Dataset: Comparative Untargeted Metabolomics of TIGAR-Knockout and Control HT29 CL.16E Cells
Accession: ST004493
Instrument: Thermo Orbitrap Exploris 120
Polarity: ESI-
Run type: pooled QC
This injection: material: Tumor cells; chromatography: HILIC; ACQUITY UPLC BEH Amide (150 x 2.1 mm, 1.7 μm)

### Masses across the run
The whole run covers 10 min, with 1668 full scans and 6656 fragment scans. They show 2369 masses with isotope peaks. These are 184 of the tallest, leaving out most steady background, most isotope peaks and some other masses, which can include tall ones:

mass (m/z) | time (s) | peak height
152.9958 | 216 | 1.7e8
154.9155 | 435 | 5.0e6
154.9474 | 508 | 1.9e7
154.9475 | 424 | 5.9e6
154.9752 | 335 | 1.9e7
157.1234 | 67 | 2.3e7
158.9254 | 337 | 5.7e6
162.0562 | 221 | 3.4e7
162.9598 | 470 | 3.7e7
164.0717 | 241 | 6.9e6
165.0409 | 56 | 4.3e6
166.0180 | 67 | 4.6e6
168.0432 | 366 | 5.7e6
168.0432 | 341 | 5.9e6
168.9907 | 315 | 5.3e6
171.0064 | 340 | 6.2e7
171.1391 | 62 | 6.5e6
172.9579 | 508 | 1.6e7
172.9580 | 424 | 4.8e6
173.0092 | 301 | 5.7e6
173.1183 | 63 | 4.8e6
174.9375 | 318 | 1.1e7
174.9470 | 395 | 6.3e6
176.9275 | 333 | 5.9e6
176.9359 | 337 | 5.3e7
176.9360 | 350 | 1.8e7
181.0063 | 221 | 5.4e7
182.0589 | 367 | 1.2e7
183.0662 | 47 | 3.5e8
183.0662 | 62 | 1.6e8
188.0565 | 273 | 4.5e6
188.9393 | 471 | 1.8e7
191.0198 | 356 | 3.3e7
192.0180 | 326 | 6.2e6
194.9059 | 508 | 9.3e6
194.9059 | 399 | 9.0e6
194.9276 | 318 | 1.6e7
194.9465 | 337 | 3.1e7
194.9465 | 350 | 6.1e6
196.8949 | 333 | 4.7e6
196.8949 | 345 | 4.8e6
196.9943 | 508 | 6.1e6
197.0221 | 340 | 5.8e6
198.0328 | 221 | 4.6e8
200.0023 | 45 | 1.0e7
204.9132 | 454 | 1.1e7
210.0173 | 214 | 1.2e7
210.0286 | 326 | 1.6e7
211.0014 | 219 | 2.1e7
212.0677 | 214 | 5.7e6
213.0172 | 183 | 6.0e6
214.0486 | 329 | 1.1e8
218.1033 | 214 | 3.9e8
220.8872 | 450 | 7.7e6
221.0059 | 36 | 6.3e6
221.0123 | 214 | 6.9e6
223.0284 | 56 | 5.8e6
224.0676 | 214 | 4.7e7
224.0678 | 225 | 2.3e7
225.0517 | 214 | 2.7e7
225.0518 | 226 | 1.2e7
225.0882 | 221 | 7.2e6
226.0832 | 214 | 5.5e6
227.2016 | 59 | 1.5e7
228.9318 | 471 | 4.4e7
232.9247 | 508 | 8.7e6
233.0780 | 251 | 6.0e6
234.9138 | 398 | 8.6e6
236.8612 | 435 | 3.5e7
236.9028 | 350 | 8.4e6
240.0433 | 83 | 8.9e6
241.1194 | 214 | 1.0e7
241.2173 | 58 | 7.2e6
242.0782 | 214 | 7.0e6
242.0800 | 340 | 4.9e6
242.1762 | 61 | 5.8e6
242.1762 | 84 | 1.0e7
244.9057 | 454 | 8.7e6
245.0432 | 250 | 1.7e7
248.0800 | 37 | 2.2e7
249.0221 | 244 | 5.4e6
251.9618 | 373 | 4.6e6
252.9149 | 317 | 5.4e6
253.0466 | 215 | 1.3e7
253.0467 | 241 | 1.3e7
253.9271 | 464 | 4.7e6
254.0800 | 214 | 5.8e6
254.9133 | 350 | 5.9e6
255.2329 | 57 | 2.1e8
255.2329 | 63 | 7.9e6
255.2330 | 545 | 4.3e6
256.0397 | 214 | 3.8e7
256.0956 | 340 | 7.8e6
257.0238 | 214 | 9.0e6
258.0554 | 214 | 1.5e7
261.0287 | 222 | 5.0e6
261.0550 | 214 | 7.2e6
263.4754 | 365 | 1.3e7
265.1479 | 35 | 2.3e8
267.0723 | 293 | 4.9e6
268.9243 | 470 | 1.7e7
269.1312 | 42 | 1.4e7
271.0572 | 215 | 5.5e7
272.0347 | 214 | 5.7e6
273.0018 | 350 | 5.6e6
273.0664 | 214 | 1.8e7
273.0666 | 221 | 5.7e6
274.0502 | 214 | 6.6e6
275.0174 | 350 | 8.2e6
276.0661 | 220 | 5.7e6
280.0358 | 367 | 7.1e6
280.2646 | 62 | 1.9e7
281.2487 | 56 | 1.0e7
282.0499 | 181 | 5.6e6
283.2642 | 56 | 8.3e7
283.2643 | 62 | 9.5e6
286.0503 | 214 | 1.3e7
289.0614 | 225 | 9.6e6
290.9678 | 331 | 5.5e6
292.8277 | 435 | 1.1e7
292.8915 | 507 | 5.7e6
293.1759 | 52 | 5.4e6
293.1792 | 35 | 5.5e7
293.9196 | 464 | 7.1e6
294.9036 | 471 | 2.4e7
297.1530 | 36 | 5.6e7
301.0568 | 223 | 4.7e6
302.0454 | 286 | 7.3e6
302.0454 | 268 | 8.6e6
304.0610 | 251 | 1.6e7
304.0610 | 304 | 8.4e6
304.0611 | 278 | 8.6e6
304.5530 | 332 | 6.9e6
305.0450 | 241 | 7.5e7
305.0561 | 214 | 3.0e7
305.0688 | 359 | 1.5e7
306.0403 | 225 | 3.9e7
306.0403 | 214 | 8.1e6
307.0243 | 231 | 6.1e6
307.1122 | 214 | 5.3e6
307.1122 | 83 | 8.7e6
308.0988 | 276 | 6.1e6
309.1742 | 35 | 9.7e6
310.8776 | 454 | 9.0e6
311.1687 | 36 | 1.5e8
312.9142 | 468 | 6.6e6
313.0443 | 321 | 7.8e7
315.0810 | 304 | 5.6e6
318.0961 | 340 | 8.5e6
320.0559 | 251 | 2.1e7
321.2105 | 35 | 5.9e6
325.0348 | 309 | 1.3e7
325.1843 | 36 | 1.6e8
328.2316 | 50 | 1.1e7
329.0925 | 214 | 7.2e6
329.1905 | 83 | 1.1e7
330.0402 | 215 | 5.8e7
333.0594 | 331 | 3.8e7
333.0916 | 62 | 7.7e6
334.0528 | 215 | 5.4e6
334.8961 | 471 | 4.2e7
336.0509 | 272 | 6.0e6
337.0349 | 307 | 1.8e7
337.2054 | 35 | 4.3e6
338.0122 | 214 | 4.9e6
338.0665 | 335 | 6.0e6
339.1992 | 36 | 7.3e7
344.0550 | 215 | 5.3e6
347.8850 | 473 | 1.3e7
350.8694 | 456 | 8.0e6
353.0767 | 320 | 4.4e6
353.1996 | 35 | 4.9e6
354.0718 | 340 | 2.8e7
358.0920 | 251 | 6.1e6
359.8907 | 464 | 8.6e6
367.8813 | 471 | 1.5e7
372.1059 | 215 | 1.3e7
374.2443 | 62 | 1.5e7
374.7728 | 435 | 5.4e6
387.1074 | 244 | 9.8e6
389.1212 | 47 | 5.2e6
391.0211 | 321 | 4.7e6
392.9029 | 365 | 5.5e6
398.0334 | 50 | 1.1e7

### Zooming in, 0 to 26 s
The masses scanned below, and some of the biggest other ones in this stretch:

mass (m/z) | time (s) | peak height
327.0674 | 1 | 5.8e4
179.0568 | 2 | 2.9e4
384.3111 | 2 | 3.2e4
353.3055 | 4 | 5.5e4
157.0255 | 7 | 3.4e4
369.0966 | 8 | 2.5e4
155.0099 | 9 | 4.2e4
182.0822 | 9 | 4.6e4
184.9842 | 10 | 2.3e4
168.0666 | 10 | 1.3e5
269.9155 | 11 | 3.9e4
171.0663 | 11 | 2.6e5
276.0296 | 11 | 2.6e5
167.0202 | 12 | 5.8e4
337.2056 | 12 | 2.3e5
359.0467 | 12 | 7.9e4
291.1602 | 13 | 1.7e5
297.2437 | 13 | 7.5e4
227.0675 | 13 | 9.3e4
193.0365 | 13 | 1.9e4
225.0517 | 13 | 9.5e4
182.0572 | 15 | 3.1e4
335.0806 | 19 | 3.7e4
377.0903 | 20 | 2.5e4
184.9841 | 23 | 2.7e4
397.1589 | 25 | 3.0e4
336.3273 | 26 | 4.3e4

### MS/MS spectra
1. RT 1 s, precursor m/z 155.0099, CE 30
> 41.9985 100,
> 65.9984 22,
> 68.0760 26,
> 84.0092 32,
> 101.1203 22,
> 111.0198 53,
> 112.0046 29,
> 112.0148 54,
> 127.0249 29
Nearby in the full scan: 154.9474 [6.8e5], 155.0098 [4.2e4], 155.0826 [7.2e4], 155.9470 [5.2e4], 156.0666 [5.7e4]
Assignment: Mass differences fit CO2 to 111.0198. Fragments with one fitting formula: 111.0198 C4H3N2O2-, 84.0092 C3H2NO2-. The spectrum may be mixed.

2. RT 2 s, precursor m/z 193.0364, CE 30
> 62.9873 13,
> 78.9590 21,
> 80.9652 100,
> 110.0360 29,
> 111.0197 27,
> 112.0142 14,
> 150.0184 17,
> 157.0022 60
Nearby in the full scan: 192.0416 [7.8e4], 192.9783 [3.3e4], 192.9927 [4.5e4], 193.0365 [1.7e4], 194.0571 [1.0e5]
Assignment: Fragments with one fitting formula: 111.0197 C4H3N2O2-, 110.0360 C4H4N3O-. The spectrum may be mixed.

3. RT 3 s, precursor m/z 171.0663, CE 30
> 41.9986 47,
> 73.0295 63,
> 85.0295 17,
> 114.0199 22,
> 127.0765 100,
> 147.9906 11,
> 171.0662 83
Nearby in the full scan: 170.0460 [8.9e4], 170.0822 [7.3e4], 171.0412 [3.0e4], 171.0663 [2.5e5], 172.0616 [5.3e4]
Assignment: C8H11O4-; most likely C8H12O4 as [M-H]-. No structure assigned. Estimated probability 0.98.
Assigned peaks: 73.0295 = C3H5O2- loss of C5H6O2; 85.0295 = C4H5O2- loss of C4H6O2; 127.0765 = C7H11O2- loss of CO2; 171.0662 = C8H11O4- (precursor)

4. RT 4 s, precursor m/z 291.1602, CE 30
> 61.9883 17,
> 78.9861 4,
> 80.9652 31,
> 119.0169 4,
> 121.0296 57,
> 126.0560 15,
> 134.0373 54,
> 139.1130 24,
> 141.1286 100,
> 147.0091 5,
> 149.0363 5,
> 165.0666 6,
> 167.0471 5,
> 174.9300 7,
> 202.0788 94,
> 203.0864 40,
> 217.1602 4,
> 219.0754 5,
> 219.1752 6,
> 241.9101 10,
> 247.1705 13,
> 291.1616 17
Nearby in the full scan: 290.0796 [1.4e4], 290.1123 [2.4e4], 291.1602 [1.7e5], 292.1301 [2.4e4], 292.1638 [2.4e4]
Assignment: Ion formula C17H23O4-; adduct and structure open. Estimated probability 1.00.
Assigned peaks: 121.0296 = C7H5O2- loss of C10H18O2; 134.0373 = C8H6O2-•; 139.1130 = C9H15O- loss of C8H8O3; 141.1286 = C9H17O- loss of C8H6O3; 217.1602 = C15H21O- loss of C2H2O3; 219.1752 = C15H23O- loss of C2O3; 247.1705 = C16H23O2- loss of CO2; 291.1616 = C17H23O4- (precursor)

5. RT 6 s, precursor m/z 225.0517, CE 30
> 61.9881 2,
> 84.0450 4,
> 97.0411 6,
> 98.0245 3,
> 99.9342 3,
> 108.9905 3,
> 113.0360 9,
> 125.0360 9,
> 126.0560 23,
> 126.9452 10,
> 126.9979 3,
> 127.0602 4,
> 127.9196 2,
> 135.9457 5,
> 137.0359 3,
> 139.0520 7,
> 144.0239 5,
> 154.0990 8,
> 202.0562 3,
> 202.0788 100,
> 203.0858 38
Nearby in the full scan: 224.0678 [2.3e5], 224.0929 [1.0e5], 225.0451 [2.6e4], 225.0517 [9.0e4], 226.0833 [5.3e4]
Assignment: Fragments with one fitting formula: 126.0560 C6H8NO2-, 125.0360 C5H5N2O2-, 113.0360 C4H5N2O2-, 97.0411 C4H5N2O-. The spectrum may be mixed.

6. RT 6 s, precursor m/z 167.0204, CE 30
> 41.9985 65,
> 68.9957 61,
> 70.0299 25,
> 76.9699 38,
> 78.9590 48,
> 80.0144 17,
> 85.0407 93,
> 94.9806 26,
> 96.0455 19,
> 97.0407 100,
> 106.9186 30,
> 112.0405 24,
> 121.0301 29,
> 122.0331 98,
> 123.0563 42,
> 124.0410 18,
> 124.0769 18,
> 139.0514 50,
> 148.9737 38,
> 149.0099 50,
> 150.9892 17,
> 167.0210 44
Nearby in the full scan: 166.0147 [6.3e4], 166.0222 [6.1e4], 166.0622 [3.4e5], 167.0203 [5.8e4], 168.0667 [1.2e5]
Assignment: Mass differences fit H2O to 149.0099. Fragments with one fitting formula: 112.0405 C5H6NO2-, 96.0455 C5H6NO-. The spectrum may be mixed.

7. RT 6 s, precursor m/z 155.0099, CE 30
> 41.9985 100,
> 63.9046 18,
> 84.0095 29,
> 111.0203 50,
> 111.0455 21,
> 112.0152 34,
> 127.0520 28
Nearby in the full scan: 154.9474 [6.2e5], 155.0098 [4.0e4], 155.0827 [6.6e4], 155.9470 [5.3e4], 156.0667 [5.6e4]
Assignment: Mass differences fit CO2 to 111.0203. Fragments with one fitting formula: 111.0203 C4H3N2O2-, 84.0095 C3H2NO2-. The spectrum may be mixed.

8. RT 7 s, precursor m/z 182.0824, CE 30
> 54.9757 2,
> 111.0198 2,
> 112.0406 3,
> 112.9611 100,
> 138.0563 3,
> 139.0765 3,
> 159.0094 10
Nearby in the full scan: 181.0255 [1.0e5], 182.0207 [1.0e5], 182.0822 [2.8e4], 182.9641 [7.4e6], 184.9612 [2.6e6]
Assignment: Best ion formula, uncertain: C9H12NO3-. This ion alone may not settle the call. Some main peaks are unassigned, so the spectrum may be mixed. The spectrum may be mixed.

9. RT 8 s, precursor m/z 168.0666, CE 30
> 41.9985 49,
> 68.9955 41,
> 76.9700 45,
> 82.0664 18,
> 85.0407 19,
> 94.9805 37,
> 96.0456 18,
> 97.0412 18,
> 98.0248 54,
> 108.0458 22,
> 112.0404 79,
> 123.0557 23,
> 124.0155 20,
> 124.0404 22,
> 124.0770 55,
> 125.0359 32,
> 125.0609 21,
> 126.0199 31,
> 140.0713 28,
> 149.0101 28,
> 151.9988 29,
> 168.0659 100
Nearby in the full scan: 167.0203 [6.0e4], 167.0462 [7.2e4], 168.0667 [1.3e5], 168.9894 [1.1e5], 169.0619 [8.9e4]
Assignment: Best ion formula, uncertain: C8H10NO3-. Estimated probability 0.81.
Assigned peaks: 41.9985 = CNO- loss of C7H10O2; 82.0664 = C5H8N- loss of C3H2O3; 96.0456 = C5H6NO- loss of C3H4O2; 98.0248 = C4H4NO2- loss of C4H6O; 108.0458 = C6H6NO- loss of C2H4O2; 112.0404 = C5H6NO2- loss of C3H4O; 124.0404 = C6H6NO2- loss of C2H4O; 124.0770 = C7H10NO- loss of CO2; 125.0609 = C7H9O2- loss of HNCO; 126.0199 = C5H4NO3- loss of C3H6; 140.0713 = C7H10NO2- loss of CO; 168.0659 = C8H10NO3- (precursor)

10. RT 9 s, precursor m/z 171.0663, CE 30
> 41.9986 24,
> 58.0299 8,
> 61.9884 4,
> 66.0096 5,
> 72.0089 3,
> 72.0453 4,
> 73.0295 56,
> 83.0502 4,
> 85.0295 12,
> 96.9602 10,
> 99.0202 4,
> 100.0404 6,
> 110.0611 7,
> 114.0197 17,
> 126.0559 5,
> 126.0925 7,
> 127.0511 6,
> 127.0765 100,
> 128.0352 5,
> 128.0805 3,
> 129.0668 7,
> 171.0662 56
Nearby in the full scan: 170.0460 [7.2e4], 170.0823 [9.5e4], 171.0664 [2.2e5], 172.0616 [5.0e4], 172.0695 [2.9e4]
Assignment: Best ion formula, uncertain: C8H11O4-. This spectrum alone may not be enough to confirm it. Estimated probability 0.84.
Assigned peaks: 73.0295 = C3H5O2- loss of C5H6O2; 85.0295 = C4H5O2- loss of C4H6O2; 127.0765 = C7H11O2- loss of CO2; 171.0662 = C8H11O4- (precursor)
Structure candidates for C8H12O4 [M-H]-, most likely first: 0.06 2,5-dimethylhex-2-enedioic acid, CC(=CCC(C)C(=O)O)C(=O)O; 0.05 3,5-dimethylhex-2-enedioic acid, CC(=CC(=O)O)CC(C)C(=O)O; 0.89 none of these

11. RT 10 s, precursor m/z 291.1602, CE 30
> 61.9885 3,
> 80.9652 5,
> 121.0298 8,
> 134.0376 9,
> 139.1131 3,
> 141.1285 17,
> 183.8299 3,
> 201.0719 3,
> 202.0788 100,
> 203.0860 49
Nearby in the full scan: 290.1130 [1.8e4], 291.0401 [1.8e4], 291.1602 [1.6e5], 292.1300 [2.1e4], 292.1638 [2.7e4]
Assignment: C17H23O4-; most likely C17H24O4 as [M-H]-. No structure assigned.

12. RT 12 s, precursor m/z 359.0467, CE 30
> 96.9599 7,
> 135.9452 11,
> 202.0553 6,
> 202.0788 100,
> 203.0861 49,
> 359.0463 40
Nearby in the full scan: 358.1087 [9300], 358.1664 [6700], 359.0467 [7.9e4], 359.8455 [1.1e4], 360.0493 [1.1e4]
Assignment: Formula candidates: C20H11ClF3O-, score 0.26.

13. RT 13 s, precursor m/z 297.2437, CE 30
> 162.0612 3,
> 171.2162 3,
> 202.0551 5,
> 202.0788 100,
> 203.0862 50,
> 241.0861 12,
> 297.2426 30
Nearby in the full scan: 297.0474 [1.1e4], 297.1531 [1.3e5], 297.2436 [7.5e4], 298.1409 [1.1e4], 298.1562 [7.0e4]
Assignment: Ion formula C18H33O3-; adduct and structure open. Some main peaks are unassigned, so the spectrum may be mixed. The spectrum may be mixed.

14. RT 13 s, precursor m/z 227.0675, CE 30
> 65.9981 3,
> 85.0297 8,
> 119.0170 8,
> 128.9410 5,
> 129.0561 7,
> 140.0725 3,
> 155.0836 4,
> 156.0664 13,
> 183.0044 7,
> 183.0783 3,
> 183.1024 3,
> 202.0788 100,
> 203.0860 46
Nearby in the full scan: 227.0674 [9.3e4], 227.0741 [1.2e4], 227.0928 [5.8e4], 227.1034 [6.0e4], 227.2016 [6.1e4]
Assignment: Fragments with one fitting formula: 156.0664 C7H10NO3-, 129.0561 C6H9O3-, 85.0297 C4H5O2-. The spectrum may be mixed.

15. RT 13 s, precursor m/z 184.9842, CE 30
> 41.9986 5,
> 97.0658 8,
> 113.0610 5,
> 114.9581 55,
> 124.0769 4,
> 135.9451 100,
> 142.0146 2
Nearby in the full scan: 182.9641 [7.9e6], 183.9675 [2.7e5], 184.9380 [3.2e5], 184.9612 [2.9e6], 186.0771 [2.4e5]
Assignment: Not annotated. The spectrum may be mixed.

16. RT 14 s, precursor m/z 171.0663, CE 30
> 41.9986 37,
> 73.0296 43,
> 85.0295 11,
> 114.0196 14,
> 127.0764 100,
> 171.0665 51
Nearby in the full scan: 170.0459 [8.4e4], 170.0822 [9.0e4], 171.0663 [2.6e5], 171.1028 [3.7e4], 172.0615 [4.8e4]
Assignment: C8H11O4-; most likely C8H12O4 as [M-H]-. No structure assigned. Estimated probability 0.98.
Assigned peaks: 73.0296 = C3H5O2- loss of C5H6O2; 85.0295 = C4H5O2- loss of C4H6O2; 127.0764 = C7H11O2- loss of CO2; 171.0665 = C8H11O4- (precursor)

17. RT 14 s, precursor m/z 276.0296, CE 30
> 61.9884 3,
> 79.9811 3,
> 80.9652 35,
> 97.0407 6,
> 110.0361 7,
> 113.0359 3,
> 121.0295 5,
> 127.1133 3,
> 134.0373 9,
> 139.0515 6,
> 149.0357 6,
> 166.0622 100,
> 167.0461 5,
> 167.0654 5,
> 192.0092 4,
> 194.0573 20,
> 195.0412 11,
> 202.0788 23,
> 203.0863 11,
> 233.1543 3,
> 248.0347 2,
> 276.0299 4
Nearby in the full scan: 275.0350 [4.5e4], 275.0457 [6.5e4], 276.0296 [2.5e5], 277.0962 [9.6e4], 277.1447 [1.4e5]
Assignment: Best ion formula, uncertain: C8H10N3O6S-. Estimated probability 0.75.
Assigned peaks: 80.9652 = HO3S- loss of C8H9N3O3; 97.0407 = C4H5N2O- loss of C4H5NO5S; 110.0361 = C4H4N3O- loss of C4H6O5S; 121.0295 = C7H5O2- loss of CH5N3O4S; 139.0515 = C6H7N2O2- loss of C2H3NO4S; 149.0357 = C7H5N2O2- loss of CH5NO4S; 166.0622 = C7H8N3O2- loss of CH2O4S; 167.0461 = C7H7N2O3- loss of CH3NO3S; 192.0092 = C4H6N3O4S- loss of C4H4O2; 194.0573 = C8H8N3O3- loss of H2O3S; 195.0412 = C8H7N2O4- loss of H3NO2S; 276.0299 = C8H10N3O6S- (precursor)

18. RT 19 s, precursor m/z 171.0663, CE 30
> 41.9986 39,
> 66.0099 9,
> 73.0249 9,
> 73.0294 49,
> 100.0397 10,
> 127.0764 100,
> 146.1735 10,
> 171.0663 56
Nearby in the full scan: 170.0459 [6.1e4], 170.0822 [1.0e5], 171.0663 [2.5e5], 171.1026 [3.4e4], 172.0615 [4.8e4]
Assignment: C8H11O4-; most likely C8H12O4 as [M-H]-. No structure assigned. Estimated probability 0.93.
Assigned peaks: 73.0294 = C3H5O2- loss of C5H6O2; 127.0764 = C7H11O2- loss of CO2; 171.0663 = C8H11O4- (precursor)

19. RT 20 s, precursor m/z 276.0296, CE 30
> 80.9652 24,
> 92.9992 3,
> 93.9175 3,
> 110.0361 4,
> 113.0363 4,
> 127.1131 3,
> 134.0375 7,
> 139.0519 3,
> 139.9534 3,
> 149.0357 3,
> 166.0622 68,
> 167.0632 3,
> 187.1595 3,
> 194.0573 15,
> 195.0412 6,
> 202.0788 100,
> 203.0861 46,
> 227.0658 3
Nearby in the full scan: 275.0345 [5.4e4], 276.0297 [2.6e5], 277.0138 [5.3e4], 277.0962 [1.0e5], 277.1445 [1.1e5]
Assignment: Best ion formula, uncertain: C8H10N3O6S-. Some main peaks are unassigned, so the spectrum may be mixed.

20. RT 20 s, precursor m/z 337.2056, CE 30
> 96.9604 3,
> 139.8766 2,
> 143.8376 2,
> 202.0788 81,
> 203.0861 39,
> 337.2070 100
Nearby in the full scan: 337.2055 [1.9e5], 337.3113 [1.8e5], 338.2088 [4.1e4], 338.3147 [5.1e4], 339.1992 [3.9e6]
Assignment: Reads as calcium adduct ion (CaC18H33O3-). Estimated probability 0.63. The spectrum may be mixed.

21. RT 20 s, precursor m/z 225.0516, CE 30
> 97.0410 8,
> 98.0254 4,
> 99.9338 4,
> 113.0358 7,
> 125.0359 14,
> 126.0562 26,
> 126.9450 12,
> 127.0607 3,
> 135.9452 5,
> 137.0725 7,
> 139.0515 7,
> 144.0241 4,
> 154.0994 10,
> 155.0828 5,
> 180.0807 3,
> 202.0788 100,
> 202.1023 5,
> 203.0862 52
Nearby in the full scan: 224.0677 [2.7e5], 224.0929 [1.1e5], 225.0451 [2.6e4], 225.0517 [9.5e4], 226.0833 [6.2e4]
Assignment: Fragments with one fitting formula: 139.0515 C6H7N2O2-, 126.0562 C6H8NO2-, 125.0359 C5H5N2O2-, 113.0358 C4H5N2O2-, 97.0410 C4H5N2O-. The spectrum may be mixed.

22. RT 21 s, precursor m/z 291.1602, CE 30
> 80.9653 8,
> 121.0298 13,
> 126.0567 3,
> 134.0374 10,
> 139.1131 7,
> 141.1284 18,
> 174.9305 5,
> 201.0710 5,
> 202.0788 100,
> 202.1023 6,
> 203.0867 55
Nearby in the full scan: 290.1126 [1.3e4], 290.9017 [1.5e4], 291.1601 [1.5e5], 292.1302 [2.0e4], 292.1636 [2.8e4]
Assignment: C17H23O4-; most likely C17H24O4 as [M-H]-. No structure assigned.

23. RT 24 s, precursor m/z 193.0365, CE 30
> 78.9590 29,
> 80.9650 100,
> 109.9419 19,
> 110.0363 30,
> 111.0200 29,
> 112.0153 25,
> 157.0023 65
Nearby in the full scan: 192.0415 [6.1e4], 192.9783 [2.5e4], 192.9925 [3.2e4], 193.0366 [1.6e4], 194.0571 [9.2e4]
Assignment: Fragments with one fitting formula: 111.0200 C4H3N2O2-, 110.0363 C4H4N3O-. The spectrum may be mixed.

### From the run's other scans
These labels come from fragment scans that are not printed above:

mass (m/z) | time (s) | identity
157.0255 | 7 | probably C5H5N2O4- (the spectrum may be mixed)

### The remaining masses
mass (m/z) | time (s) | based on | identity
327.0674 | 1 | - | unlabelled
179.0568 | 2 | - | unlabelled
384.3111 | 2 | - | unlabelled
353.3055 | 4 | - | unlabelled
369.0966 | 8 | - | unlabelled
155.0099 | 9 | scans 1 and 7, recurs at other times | unlabelled (perhaps background, or a peak's tail)
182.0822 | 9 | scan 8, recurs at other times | tentatively C9H12NO3- (the spectrum may be mixed) (perhaps background, or a peak's tail)
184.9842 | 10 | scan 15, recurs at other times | unlabelled (perhaps background, or a peak's tail)
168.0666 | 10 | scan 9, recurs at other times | tentatively C8H10NO3- (perhaps background, or a peak's tail)
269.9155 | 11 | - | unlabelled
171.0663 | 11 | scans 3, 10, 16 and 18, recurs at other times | probably C8H12O4 [M-H]- (perhaps background, or a peak's tail)
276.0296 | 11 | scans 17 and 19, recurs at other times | tentatively C8H10N3O6S- (perhaps background, or a peak's tail)
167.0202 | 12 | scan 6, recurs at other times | unlabelled (perhaps background, or a peak's tail)
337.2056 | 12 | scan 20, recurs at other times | probably a calcium adduct ion (perhaps background, or a peak's tail)
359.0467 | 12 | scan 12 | unlabelled
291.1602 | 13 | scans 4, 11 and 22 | probably C17H24O4 [M-H]-
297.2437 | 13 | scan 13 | probably C18H33O3- (the spectrum may be mixed)
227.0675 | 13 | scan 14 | unlabelled
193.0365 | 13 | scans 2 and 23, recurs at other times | unlabelled (perhaps background, or a peak's tail)
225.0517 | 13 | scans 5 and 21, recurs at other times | unlabelled (perhaps background, or a peak's tail)
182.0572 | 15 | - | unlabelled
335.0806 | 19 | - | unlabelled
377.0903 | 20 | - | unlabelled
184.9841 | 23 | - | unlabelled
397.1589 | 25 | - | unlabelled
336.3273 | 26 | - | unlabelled